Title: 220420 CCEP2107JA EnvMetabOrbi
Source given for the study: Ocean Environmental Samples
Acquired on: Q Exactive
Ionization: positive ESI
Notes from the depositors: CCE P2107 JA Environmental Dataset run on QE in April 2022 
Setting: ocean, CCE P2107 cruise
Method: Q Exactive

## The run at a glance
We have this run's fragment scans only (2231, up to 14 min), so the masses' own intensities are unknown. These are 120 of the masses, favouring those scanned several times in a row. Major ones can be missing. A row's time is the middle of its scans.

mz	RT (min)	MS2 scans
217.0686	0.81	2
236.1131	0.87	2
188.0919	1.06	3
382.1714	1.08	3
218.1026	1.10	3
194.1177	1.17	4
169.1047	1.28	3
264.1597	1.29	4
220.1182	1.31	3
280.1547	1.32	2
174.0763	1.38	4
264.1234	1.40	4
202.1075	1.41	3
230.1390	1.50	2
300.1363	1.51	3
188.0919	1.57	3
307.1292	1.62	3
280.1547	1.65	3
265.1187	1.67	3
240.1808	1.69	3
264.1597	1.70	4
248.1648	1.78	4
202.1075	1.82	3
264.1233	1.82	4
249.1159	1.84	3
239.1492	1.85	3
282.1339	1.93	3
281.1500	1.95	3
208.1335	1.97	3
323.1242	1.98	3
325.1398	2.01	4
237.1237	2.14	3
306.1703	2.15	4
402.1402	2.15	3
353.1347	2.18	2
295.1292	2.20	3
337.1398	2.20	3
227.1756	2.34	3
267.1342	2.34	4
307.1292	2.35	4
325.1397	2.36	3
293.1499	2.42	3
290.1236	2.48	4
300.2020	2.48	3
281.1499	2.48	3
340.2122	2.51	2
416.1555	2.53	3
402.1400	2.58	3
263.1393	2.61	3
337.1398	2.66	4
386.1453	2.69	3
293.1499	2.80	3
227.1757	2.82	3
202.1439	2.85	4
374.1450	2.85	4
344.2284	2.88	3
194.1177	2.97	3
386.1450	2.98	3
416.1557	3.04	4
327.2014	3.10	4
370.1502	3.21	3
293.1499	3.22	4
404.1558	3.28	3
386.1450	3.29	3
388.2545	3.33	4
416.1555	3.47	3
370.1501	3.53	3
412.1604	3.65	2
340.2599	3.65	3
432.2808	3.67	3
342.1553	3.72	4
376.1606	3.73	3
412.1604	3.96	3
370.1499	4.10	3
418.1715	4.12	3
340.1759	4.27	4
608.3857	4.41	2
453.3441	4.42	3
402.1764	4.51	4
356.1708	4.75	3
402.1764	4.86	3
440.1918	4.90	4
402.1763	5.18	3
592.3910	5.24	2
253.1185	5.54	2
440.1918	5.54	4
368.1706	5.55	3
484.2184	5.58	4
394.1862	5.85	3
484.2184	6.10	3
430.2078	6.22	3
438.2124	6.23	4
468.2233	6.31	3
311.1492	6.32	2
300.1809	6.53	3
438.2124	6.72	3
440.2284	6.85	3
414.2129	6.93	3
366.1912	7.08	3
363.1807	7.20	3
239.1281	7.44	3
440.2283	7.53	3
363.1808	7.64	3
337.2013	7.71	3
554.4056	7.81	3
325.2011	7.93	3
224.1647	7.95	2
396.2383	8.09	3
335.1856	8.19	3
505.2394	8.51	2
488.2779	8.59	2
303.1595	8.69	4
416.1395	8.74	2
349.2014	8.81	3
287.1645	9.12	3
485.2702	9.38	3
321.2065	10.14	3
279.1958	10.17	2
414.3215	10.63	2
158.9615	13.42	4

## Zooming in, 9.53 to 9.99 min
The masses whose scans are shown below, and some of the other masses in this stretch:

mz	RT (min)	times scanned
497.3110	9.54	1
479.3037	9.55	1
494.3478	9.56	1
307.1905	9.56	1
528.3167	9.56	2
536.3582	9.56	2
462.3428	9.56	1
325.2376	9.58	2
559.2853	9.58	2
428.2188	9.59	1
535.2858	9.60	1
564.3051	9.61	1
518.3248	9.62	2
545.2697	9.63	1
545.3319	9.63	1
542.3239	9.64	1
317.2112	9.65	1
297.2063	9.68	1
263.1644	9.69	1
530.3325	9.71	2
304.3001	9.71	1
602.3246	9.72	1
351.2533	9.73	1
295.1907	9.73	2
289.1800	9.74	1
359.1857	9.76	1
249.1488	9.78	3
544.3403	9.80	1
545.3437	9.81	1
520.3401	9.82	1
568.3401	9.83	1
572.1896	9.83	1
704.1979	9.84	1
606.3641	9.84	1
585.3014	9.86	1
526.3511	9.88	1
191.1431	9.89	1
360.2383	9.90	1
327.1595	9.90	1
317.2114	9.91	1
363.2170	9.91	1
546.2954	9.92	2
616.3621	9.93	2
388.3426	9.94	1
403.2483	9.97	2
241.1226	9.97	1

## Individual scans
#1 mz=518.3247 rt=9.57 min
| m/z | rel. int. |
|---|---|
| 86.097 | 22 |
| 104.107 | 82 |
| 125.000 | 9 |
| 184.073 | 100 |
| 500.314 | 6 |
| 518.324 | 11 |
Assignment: LPC 18:3, C26H48NO7P, [M+H]+; lysophosphatidylcholine by its class-specific fragments. Double-bond position and branching are not determined.
Peaks:
  518.324: precursor
  500.314: C26H47NO6P+ (H2O lost)
  184.073: C5H15NO4P+
  125.000: C2H6O4P+
  104.107: C5H14NO+
  86.097: C5H12N+

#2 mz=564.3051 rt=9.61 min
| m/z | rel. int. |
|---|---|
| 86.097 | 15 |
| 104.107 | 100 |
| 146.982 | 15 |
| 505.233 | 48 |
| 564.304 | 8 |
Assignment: Tentatively the lipid LPC 20:5 (C28H48NO7P, [M+Na]+).
Peaks:
  564.304: precursor
  505.233: C25H39NaO7P+ (C3H9N lost)
  146.982: C2H5NaO4P+
  104.107: C5H14NO+
  86.097: C5H12N+

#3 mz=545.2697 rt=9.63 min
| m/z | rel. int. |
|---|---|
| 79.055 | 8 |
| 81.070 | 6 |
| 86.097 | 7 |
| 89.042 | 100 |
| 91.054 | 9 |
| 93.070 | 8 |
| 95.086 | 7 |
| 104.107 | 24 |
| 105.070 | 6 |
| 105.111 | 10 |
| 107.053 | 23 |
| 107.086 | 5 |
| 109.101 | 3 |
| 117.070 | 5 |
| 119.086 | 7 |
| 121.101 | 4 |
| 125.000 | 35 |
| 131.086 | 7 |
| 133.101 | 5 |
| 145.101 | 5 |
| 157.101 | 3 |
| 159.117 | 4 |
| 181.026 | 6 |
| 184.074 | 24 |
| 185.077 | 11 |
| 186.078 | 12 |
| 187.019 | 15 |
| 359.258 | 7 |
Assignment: Small ions: 131.086 C10H11+, 119.086 C9H11+, 107.086 C8H11+, 105.070 C8H9+, 104.107 C5H14NO+, 95.086 C7H11+, 93.070 C7H9+, 91.054 C7H7+, 86.097 C5H12N+, 81.070 C6H9+, 79.055 C6H7+. Commonly read as 104.107 (choline), though other structures fit. Formula: undetermined. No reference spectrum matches.

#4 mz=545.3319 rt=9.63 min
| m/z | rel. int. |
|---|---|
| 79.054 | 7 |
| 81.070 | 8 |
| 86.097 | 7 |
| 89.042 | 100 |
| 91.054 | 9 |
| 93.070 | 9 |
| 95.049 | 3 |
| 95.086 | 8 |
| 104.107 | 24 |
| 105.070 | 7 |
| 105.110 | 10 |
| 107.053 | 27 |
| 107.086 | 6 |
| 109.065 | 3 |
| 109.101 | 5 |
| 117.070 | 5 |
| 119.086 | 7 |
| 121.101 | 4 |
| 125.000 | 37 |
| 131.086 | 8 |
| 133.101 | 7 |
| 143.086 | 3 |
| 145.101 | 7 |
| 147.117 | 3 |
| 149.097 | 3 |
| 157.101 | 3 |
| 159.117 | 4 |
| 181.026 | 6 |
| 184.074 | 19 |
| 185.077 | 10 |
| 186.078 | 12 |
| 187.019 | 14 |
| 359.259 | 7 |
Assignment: Small ions: 131.086 C10H11+, 119.086 C9H11+, 117.070 C9H9+, 107.086 C8H11+, 105.070 C8H9+, 104.107 C5H14NO+, 95.086 C7H11+, 93.070 C7H9+, 91.054 C7H7+, 86.097 C5H12N+, 81.070 C6H9+, 79.054 C6H7+. Commonly read as 104.107 (choline), though other structures fit. Formula: undetermined. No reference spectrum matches.

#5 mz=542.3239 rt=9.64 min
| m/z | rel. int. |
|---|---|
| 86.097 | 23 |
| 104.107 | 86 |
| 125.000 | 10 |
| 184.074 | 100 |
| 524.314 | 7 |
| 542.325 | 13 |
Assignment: Appears at about the same time as scan 2, and the two masses fit one molecule, C28H48NO7P, as [M+Na]+ there and [M+H]+ here. [M+H]+ of LPC 20:5, C28H48NO7P (rule-based lipid annotation).
Peaks:
  542.325: precursor
  524.314: C28H47NO6P+ (H2O lost)
  184.074: C5H15NO4P+
  125.000: C2H6O4P+
  104.107: C5H14NO+
  86.097: C5H12N+

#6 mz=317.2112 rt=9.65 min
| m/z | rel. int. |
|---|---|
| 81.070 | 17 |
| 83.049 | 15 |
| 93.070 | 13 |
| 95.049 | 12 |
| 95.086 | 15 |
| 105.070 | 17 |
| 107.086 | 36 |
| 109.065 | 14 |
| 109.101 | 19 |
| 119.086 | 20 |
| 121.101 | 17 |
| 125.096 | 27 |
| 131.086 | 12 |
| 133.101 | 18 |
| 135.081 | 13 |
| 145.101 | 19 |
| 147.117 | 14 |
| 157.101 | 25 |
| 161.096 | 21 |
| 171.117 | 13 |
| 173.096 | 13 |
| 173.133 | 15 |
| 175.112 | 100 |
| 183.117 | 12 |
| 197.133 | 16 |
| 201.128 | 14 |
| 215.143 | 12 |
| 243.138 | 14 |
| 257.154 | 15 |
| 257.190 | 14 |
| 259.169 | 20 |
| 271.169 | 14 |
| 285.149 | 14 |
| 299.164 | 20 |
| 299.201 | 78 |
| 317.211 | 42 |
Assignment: Composition C20H29O3+; not identified further.
Peaks:
  317.211: precursor
  299.201: C20H27O2+ (H2O lost)
  271.169: C18H23O2+ (C2H6O lost)
  259.169: C17H23O2+ (C3H6O lost)
  257.190: C18H25O+ (C2H4O2 lost)
  257.154: C17H21O2+ (C3H8O lost)
  243.138: C16H19O2+ (C4H10O lost)
  215.143: C15H19O+
  201.128: C14H17O+
  197.133: C15H17+
  183.117: C14H15+
  175.112: C12H15O+
  173.133: C13H17+
  173.096: C12H13O+
  171.117: C13H15+
  161.096: C11H13O+
  157.101: C12H13+
  147.117: C11H15+
  135.081: C9H11O+
  131.086: C10H11+
  125.096: C8H13O+
  119.086: C9H11+
  109.101: C8H13+
  109.065: C7H9O+
  107.086: C8H11+
  105.070: C8H9+
  95.086: C7H11+
  95.049: C6H7O+
  93.070: C7H9+
  83.049: C5H7O+
  81.070: C6H9+

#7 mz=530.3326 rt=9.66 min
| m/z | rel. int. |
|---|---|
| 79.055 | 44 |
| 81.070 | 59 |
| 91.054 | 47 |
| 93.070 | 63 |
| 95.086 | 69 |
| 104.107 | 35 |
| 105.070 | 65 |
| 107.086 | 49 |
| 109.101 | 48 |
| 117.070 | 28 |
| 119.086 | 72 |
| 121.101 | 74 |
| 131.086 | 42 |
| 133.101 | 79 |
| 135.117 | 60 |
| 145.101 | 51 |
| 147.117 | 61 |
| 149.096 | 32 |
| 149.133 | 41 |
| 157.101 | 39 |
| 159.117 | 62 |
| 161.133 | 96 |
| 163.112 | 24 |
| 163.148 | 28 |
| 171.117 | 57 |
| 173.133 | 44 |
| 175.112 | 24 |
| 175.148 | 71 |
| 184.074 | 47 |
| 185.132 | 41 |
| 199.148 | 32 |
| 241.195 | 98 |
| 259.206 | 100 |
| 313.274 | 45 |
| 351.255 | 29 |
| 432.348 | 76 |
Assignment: Formula only (level 4): ion C27H48NO9+; adduct uncertain.
Peaks:
  313.274: C19H37O3+
  259.206: C18H27O+
  241.195: C18H25+
  199.148: C15H19+
  185.132: C14H17+
  175.148: C13H19+
  175.112: C12H15O+
  173.133: C13H17+
  171.117: C13H15+
  163.148: C12H19+
  163.112: C11H15O+
  161.133: C12H17+
  159.117: C12H15+
  157.101: C12H13+
  149.133: C11H17+
  149.096: C10H13O+
  147.117: C11H15+
  135.117: C10H15+
  131.086: C10H11+
  119.086: C9H11+
  117.070: C9H9+
  109.101: C8H13+
  107.086: C8H11+
  105.070: C8H9+
  95.086: C7H11+
  93.070: C7H9+
  91.054: C7H7+
  81.070: C6H9+
  79.055: C6H7+

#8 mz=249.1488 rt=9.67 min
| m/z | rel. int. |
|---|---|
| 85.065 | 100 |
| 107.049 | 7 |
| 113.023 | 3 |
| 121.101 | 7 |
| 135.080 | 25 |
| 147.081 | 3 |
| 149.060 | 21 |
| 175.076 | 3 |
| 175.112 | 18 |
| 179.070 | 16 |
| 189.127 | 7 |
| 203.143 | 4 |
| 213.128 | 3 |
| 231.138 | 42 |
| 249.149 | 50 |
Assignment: C15H21O3+; most likely C15H20O3 as [M+H]+. No structure assigned.
Peaks:
  249.149: precursor
  231.138: C15H19O2+ (H2O lost)
  189.127: C13H17O+ (C2H4O2 lost)
  179.070: C10H11O3+ (C5H10 lost)
  175.112: C12H15O+ (C3H6O2 lost)
  149.060: C9H9O2+
  135.080: C9H11O+
  107.049: C7H7O+
  85.065: C5H9O+

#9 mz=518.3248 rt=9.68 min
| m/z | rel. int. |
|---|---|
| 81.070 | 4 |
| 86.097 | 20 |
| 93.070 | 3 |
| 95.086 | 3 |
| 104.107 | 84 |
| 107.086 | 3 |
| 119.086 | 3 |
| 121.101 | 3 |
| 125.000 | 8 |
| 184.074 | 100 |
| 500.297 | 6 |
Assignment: lysophosphatidylcholine; LPC 18:3; C26H48NO7P; [M+H]+.
Peaks:
  184.074: C5H15NO4P+
  125.000: C2H6O4P+
  104.107: C5H14NO+
  86.097: C5H12N+

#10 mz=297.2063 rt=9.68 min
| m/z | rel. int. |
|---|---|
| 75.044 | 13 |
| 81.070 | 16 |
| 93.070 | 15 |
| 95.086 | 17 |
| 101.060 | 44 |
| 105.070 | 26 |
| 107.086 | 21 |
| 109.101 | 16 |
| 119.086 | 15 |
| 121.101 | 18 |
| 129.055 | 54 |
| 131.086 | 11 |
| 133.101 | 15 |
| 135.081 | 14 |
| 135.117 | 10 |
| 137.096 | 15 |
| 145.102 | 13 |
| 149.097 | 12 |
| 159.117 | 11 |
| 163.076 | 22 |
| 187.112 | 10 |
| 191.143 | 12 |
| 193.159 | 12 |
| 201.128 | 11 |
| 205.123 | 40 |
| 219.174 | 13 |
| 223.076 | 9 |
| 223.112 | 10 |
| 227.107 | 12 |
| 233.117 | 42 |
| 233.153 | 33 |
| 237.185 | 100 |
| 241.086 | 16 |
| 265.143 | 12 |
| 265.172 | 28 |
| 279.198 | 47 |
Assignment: Best ion formula, uncertain: C17H29O4+.
Peaks:
  237.185: C15H25O2+ (C2H4O2 lost)
  233.153: C15H21O2+
  219.174: C15H23O+ (C2H6O3 lost)
  201.128: C14H17O+
  193.159: C13H21O+
  191.143: C13H19O+
  163.076: C10H11O2+
  159.117: C12H15+
  149.097: C10H13O+
  137.096: C9H13O+
  135.117: C10H15+
  135.081: C9H11O+
  131.086: C10H11+
  129.055: C6H9O3+
  119.086: C9H11+
  109.101: C8H13+
  107.086: C8H11+
  105.070: C8H9+
  101.060: C5H9O2+
  95.086: C7H11+
  93.070: C7H9+
  81.070: C6H9+
  75.044: C3H7O2+

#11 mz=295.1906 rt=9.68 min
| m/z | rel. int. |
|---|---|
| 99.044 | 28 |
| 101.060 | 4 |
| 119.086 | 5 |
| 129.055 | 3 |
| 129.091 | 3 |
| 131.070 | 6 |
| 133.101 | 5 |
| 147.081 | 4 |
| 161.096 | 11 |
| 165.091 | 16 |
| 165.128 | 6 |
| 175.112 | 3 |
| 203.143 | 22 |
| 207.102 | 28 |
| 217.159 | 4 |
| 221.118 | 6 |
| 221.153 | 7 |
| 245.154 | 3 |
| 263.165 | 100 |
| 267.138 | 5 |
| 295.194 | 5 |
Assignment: C17H27O4+; most likely C17H26O4 as [M+H]+. No structure assigned.
Peaks:
  295.194: precursor
  263.165: C16H23O3+ (CH4O lost)
  221.153: C14H21O2+ (C3H6O2 lost)
  221.118: C13H17O3+ (C4H10O lost)
  207.102: C12H15O3+ (C5H12O lost)
  203.143: C14H19O+ (C3H8O3 lost)
  165.128: C11H17O+
  165.091: C10H13O2+
  161.096: C11H13O+
  147.081: C10H11O+
  131.070: C6H11O3+
  119.086: C9H11+
  101.060: C5H9O2+
  99.044: C5H7O2+

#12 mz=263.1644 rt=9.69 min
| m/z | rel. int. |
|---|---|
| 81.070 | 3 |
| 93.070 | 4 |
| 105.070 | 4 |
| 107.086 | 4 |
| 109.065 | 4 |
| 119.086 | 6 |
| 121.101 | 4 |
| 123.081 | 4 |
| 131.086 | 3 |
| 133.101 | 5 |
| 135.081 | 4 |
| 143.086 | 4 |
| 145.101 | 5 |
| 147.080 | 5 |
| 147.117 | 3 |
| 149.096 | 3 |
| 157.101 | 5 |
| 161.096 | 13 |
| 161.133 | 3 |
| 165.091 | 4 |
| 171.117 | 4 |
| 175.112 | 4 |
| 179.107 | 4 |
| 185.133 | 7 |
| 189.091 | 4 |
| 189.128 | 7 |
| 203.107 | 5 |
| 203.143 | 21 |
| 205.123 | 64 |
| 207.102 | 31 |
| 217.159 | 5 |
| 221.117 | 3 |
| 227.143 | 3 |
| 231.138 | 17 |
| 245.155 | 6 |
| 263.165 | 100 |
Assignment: Composition C16H23O3+; not identified further.
Peaks:
  263.165: precursor
  245.155: C16H21O2+ (H2O lost)
  231.138: C15H19O2+ (CH4O lost)
  227.143: C16H19O+ (2 H2O lost)
  221.117: C13H17O3+ (C3H6 lost)
  217.159: C15H21O+ (CH2O2 lost)
  207.102: C12H15O3+ (C4H8 lost)
  205.123: C13H17O2+ (C3H6O lost)
  203.143: C14H19O+ (C2H4O2 lost)
  203.107: C13H15O2+ (C3H8O lost)
  189.128: C13H17O+ (C3H6O2 lost)
  189.091: C12H13O2+ (C4H10O lost)
  185.133: C14H17+ (C2H6O3 lost)
  179.107: C11H15O2+ (C5H8O lost)
  175.112: C12H15O+ (C4H8O2 lost)
  171.117: C13H15+ (C3H8O3 lost)
  165.091: C10H13O2+ (C6H10O lost)
  161.133: C12H17+
  161.096: C11H13O+
  157.101: C12H13+
  149.096: C10H13O+
  147.117: C11H15+
  147.080: C10H11O+
  143.086: C11H11+
  135.081: C9H11O+
  131.086: C10H11+
  123.081: C8H11O+
  119.086: C9H11+
  109.065: C7H9O+
  107.086: C8H11+
  105.070: C8H9+
  93.070: C7H9+
  81.070: C6H9+

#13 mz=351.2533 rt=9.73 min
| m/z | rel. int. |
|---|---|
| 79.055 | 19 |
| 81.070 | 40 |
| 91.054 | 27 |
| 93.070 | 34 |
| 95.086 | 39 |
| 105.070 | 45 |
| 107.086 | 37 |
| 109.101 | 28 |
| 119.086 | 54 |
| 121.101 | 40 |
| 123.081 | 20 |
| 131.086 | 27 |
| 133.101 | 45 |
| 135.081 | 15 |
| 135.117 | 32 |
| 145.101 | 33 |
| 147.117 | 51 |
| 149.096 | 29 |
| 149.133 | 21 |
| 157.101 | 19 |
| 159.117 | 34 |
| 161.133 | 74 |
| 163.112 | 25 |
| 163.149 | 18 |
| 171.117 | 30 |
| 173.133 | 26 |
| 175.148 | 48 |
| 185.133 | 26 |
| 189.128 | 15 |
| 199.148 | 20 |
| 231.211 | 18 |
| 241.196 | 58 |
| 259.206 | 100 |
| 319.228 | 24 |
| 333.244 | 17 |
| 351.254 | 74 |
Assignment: Composition C21H35O4+; not identified further.
Peaks:
  351.254: precursor
  319.228: C20H31O3+ (CH4O lost)
  259.206: C18H27O+ (C3H8O3 lost)
  241.196: C18H25+
  231.211: C17H27+
  189.128: C13H17O+
  185.133: C14H17+
  175.148: C13H19+
  173.133: C13H17+
  171.117: C13H15+
  163.149: C12H19+
  163.112: C11H15O+
  161.133: C12H17+
  159.117: C12H15+
  157.101: C12H13+
  149.133: C11H17+
  149.096: C10H13O+
  147.117: C11H15+
  135.117: C10H15+
  135.081: C9H11O+
  131.086: C10H11+
  123.081: C8H11O+
  119.086: C9H11+
  109.101: C8H13+
  107.086: C8H11+
  105.070: C8H9+
  95.086: C7H11+
  93.070: C7H9+
  91.054: C7H7+
  81.070: C6H9+
  79.055: C6H7+

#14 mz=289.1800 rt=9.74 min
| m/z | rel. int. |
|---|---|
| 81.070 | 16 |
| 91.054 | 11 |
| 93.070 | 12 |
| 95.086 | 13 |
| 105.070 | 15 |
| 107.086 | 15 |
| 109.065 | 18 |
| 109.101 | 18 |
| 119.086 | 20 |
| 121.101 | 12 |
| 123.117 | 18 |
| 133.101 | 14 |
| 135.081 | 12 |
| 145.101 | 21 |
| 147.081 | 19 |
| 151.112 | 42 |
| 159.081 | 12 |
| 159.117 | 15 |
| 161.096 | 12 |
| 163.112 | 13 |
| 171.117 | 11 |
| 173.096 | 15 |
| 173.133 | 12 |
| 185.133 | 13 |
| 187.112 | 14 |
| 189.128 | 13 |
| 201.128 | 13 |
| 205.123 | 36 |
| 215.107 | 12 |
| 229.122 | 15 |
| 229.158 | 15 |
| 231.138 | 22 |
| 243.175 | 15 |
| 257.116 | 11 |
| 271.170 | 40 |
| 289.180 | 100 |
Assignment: Composition C18H25O3+; not identified further.
Peaks:
  289.180: precursor
  271.170: C18H23O2+ (H2O lost)
  243.175: C17H23O+ (CH2O2 lost)
  231.138: C15H19O2+ (C3H6O lost)
  229.158: C16H21O+ (C2H4O2 lost)
  229.122: C15H17O2+ (C3H8O lost)
  215.107: C14H15O2+ (C4H10O lost)
  205.123: C13H17O2+ (C5H8O lost)
  201.128: C14H17O+ (C4H8O2 lost)
  189.128: C13H17O+
  187.112: C13H15O+
  185.133: C14H17+
  173.133: C13H17+
  173.096: C12H13O+
  171.117: C13H15+
  163.112: C11H15O+
  161.096: C11H13O+
  159.117: C12H15+
  159.081: C11H11O+
  151.112: C10H15O+
  147.081: C10H11O+
  135.081: C9H11O+
  123.117: C9H15+
  119.086: C9H11+
  109.101: C8H13+
  109.065: C7H9O+
  107.086: C8H11+
  105.070: C8H9+
  95.086: C7H11+
  93.070: C7H9+
  91.054: C7H7+
  81.070: C6H9+

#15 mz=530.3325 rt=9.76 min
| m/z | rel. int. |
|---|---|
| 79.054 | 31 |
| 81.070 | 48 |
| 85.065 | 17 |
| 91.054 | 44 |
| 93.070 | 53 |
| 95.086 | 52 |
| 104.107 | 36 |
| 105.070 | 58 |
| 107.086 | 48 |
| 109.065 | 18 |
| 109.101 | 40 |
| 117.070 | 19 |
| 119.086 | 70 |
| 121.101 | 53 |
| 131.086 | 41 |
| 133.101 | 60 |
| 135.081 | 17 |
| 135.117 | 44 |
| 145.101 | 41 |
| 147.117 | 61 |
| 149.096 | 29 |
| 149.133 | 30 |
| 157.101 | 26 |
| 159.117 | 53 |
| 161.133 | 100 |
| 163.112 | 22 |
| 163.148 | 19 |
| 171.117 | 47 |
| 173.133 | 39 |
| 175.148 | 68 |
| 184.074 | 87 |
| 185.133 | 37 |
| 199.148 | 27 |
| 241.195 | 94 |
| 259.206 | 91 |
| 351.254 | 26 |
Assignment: Tentative formulas, best first: C27H48NO9+, score 0.80. Assuming C27H48NO9+: assigned product ions: 351.254 C21H35O4+, 259.206 C18H27O+, 241.195 C18H25+, 199.148 C15H19+, 185.133 C14H17+, 175.148 C13H19+, 173.133 C13H17+, 171.117 C13H15+, 163.148 C12H19+, 163.112 C11H15O+, 161.133 C12H17+, 159.117 C12H15+, 157.101 C12H13+, 149.133 C11H17+, 149.096 C10H13O+, 147.117 C11H15+, 135.117 C10H15+, 135.081 C9H11O+, 131.086 C10H11+, 119.086 C9H11+, 117.070 C9H9+, 109.101 C8H13+, 109.065 C7H9O+, 107.086 C8H11+, 105.070 C8H9+, 95.086 C7H11+, 93.070 C7H9+, 91.054 C7H7+, 85.065 C5H9O+, 81.070 C6H9+, 79.054 C6H7+. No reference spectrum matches.

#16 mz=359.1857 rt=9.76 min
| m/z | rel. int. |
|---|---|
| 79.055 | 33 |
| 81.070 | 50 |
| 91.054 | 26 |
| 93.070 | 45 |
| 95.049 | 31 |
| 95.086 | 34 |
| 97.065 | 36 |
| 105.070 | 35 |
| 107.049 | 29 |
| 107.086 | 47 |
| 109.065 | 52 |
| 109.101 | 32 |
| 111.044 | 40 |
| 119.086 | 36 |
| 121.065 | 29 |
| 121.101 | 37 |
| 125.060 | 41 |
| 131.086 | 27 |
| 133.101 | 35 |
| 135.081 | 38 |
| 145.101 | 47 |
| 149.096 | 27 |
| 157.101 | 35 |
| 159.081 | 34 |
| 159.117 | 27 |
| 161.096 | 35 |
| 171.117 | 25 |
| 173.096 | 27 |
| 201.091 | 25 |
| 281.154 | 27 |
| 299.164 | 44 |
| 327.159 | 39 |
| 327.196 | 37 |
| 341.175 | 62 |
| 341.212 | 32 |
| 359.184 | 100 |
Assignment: Composition C21H27O5+; not identified further.
Peaks:
  359.184: precursor
  341.175: C21H25O4+ (H2O lost)
  327.159: C20H23O4+ (CH4O lost)
  299.164: C19H23O3+ (C2H4O2 lost)
  281.154: C19H21O2+ (C2H6O3 lost)
  201.091: C13H13O2+
  173.096: C12H13O+
  171.117: C13H15+
  161.096: C11H13O+
  159.117: C12H15+
  159.081: C11H11O+
  157.101: C12H13+
  149.096: C10H13O+
  135.081: C9H11O+
  131.086: C10H11+
  125.060: C7H9O2+
  121.065: C8H9O+
  119.086: C9H11+
  111.044: C6H7O2+
  109.101: C8H13+
  109.065: C7H9O+
  107.086: C8H11+
  107.049: C7H7O+
  105.070: C8H9+
  97.065: C6H9O+
  95.086: C7H11+
  95.049: C6H7O+
  93.070: C7H9+
  91.054: C7H7+
  81.070: C6H9+
  79.055: C6H7+

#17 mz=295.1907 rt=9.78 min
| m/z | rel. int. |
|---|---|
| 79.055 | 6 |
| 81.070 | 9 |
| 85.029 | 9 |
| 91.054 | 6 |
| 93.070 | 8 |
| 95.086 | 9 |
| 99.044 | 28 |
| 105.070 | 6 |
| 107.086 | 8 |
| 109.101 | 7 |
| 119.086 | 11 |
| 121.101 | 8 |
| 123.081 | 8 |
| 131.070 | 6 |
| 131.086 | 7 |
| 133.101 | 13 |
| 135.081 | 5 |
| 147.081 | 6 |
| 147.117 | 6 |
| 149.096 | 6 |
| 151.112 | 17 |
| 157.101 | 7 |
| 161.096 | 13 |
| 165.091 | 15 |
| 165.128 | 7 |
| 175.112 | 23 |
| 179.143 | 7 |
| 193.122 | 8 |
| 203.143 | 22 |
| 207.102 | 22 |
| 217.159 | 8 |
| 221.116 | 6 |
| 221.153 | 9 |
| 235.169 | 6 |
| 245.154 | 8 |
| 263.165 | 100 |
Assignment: Composition C17H27O4+; not identified further.
Peaks:
  263.165: C16H23O3+ (CH4O lost)
  245.154: C16H21O2+
  235.169: C15H23O2+ (C2H4O2 lost)
  221.153: C14H21O2+ (C3H6O2 lost)
  217.159: C15H21O+ (C2H6O3 lost)
  207.102: C12H15O3+ (C5H12O lost)
  203.143: C14H19O+ (C3H8O3 lost)
  193.122: C12H17O2+
  179.143: C12H19O+
  175.112: C12H15O+
  165.128: C11H17O+
  165.091: C10H13O2+
  161.096: C11H13O+
  157.101: C12H13+
  151.112: C10H15O+
  149.096: C10H13O+
  147.117: C11H15+
  147.081: C10H11O+
  135.081: C9H11O+
  131.086: C10H11+
  131.070: C6H11O3+
  123.081: C8H11O+
  119.086: C9H11+
  109.101: C8H13+
  107.086: C8H11+
  105.070: C8H9+
  99.044: C5H7O2+
  95.086: C7H11+
  93.070: C7H9+
  91.054: C7H7+
  85.029: C4H5O2+
  81.070: C6H9+
  79.055: C6H7+

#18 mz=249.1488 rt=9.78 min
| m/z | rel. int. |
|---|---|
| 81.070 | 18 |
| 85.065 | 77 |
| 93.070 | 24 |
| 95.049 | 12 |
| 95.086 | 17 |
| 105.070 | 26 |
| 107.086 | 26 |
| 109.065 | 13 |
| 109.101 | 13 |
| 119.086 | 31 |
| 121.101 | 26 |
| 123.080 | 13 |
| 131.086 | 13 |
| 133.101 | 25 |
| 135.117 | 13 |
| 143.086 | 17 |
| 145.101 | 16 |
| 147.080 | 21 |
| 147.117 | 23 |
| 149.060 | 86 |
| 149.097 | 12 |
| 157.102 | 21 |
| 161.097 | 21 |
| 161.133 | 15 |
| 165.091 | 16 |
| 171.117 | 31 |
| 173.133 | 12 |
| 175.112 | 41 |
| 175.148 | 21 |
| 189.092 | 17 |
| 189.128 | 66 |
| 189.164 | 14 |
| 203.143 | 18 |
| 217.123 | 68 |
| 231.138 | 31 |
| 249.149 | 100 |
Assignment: Composition C15H21O3+; not identified further.
Peaks:
  249.149: precursor
  231.138: C15H19O2+ (H2O lost)
  217.123: C14H17O2+ (CH4O lost)
  203.143: C14H19O+ (CH2O2 lost)
  189.128: C13H17O+ (C2H4O2 lost)
  189.092: C12H13O2+ (C3H8O lost)
  175.148: C13H19+ (C2H2O3 lost)
  175.112: C12H15O+ (C3H6O2 lost)
  173.133: C13H17+ (C2H4O3 lost)
  171.117: C13H15+ (C2H6O3 lost)
  165.091: C10H13O2+ (C5H8O lost)
  161.133: C12H17+ (C3H4O3 lost)
  161.097: C11H13O+ (C4H8O2 lost)
  157.102: C12H13+ (C3H8O3 lost)
  149.097: C10H13O+
  149.060: C9H9O2+
  147.117: C11H15+
  147.080: C10H11O+
  143.086: C11H11+
  135.117: C10H15+
  131.086: C10H11+
  123.080: C8H11O+
  119.086: C9H11+
  109.101: C8H13+
  109.065: C7H9O+
  107.086: C8H11+
  105.070: C8H9+
  95.086: C7H11+
  95.049: C6H7O+
  93.070: C7H9+
  85.065: C5H9O+
  81.070: C6H9+
Candidates for C15H20O3 [M+H]+, with the chance of each:
  1-(4-ethoxyphenyl)-2-(1-methoxycyclobutyl)ethanone, CCOc1ccc(C(=O)CC2(OC)CCC2)cc1 7%
  1-(3-ethoxyphenyl)-2-(1-methoxycyclobutyl)ethanone, CCOc1cccc(C(=O)CC2(OC)CCC2)c1 3%
  something else 90%

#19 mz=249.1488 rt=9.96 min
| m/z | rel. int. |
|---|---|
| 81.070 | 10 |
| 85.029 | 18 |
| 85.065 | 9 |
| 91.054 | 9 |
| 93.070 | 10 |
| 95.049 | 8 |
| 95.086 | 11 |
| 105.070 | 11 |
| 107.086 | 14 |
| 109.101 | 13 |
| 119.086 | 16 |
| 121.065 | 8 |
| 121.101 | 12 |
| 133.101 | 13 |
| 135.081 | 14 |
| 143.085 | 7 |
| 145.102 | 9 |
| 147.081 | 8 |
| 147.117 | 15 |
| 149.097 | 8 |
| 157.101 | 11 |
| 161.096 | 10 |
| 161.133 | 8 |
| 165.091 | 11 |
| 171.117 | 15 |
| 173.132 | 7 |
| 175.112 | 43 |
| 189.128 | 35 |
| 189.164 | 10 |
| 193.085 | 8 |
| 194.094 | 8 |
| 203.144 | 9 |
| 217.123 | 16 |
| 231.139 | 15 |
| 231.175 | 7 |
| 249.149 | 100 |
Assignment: Composition C15H21O3+; not identified further.
Peaks:
  249.149: precursor
  231.139: C15H19O2+ (H2O lost)
  217.123: C14H17O2+ (CH4O lost)
  203.144: C14H19O+ (CH2O2 lost)
  194.094: C11H14O3+•
  193.085: C11H13O3+ (C4H8 lost)
  189.128: C13H17O+ (C2H4O2 lost)
  175.112: C12H15O+ (C3H6O2 lost)
  173.132: C13H17+ (C2H4O3 lost)
  171.117: C13H15+ (C2H6O3 lost)
  165.091: C10H13O2+ (C5H8O lost)
  161.133: C12H17+ (C3H4O3 lost)
  161.096: C11H13O+ (C4H8O2 lost)
  157.101: C12H13+ (C3H8O3 lost)
  149.097: C10H13O+
  147.117: C11H15+
  147.081: C10H11O+
  143.085: C11H11+
  135.081: C9H11O+
  121.065: C8H9O+
  119.086: C9H11+
  109.101: C8H13+
  107.086: C8H11+
  105.070: C8H9+
  95.086: C7H11+
  95.049: C6H7O+
  93.070: C7H9+
  91.054: C7H7+
  85.065: C5H9O+
  85.029: C4H5O2+
  81.070: C6H9+

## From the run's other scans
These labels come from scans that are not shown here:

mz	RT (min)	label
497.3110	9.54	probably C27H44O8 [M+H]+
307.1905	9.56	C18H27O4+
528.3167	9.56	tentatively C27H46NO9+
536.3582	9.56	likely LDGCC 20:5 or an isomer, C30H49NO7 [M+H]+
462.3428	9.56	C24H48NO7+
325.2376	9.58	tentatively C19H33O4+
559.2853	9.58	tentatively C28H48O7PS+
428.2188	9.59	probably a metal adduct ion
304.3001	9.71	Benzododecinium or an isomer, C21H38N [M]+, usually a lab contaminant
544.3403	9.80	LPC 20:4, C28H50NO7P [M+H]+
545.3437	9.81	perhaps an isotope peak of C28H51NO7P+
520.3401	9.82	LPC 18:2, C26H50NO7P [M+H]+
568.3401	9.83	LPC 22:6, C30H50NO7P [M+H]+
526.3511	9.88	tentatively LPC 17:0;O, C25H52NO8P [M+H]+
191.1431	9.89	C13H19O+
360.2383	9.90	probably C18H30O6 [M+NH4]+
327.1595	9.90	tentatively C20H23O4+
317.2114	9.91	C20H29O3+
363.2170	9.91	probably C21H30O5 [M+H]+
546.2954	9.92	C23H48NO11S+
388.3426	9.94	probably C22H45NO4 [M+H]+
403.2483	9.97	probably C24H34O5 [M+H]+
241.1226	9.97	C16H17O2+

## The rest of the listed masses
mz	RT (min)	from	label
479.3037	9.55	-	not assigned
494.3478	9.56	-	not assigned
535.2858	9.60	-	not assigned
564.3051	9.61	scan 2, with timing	probably [M+Na]+ of the molecule that gives 542.3239 (LPC 20:5)
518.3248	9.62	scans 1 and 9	LPC 18:3, C26H48NO7P [M+H]+
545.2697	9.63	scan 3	not assigned
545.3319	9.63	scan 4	not assigned
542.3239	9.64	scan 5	LPC 20:5, C28H48NO7P [M+H]+
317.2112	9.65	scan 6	C20H29O3+
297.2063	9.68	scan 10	tentatively C17H29O4+
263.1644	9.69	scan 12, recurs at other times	C16H23O3+ (perhaps background, or a peak's tail)
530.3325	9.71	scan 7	C27H48NO9+
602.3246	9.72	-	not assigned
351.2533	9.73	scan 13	C21H35O4+
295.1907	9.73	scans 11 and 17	probably C17H26O4 [M+H]+
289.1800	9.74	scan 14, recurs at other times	C18H25O3+ (perhaps background, or a peak's tail)
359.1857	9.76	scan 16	C21H27O5+
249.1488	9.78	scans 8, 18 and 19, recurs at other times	probably C15H20O3 [M+H]+ (perhaps background, or a peak's tail)
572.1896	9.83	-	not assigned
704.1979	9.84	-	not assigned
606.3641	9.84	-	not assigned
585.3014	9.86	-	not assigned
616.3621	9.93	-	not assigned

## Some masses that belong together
- At 9.64 min, 2 masses probably come from one molecule, LPC 20:5 (C28H48NO7P): 542.3239 [M+H]+ and 564.3051 [M+Na]+.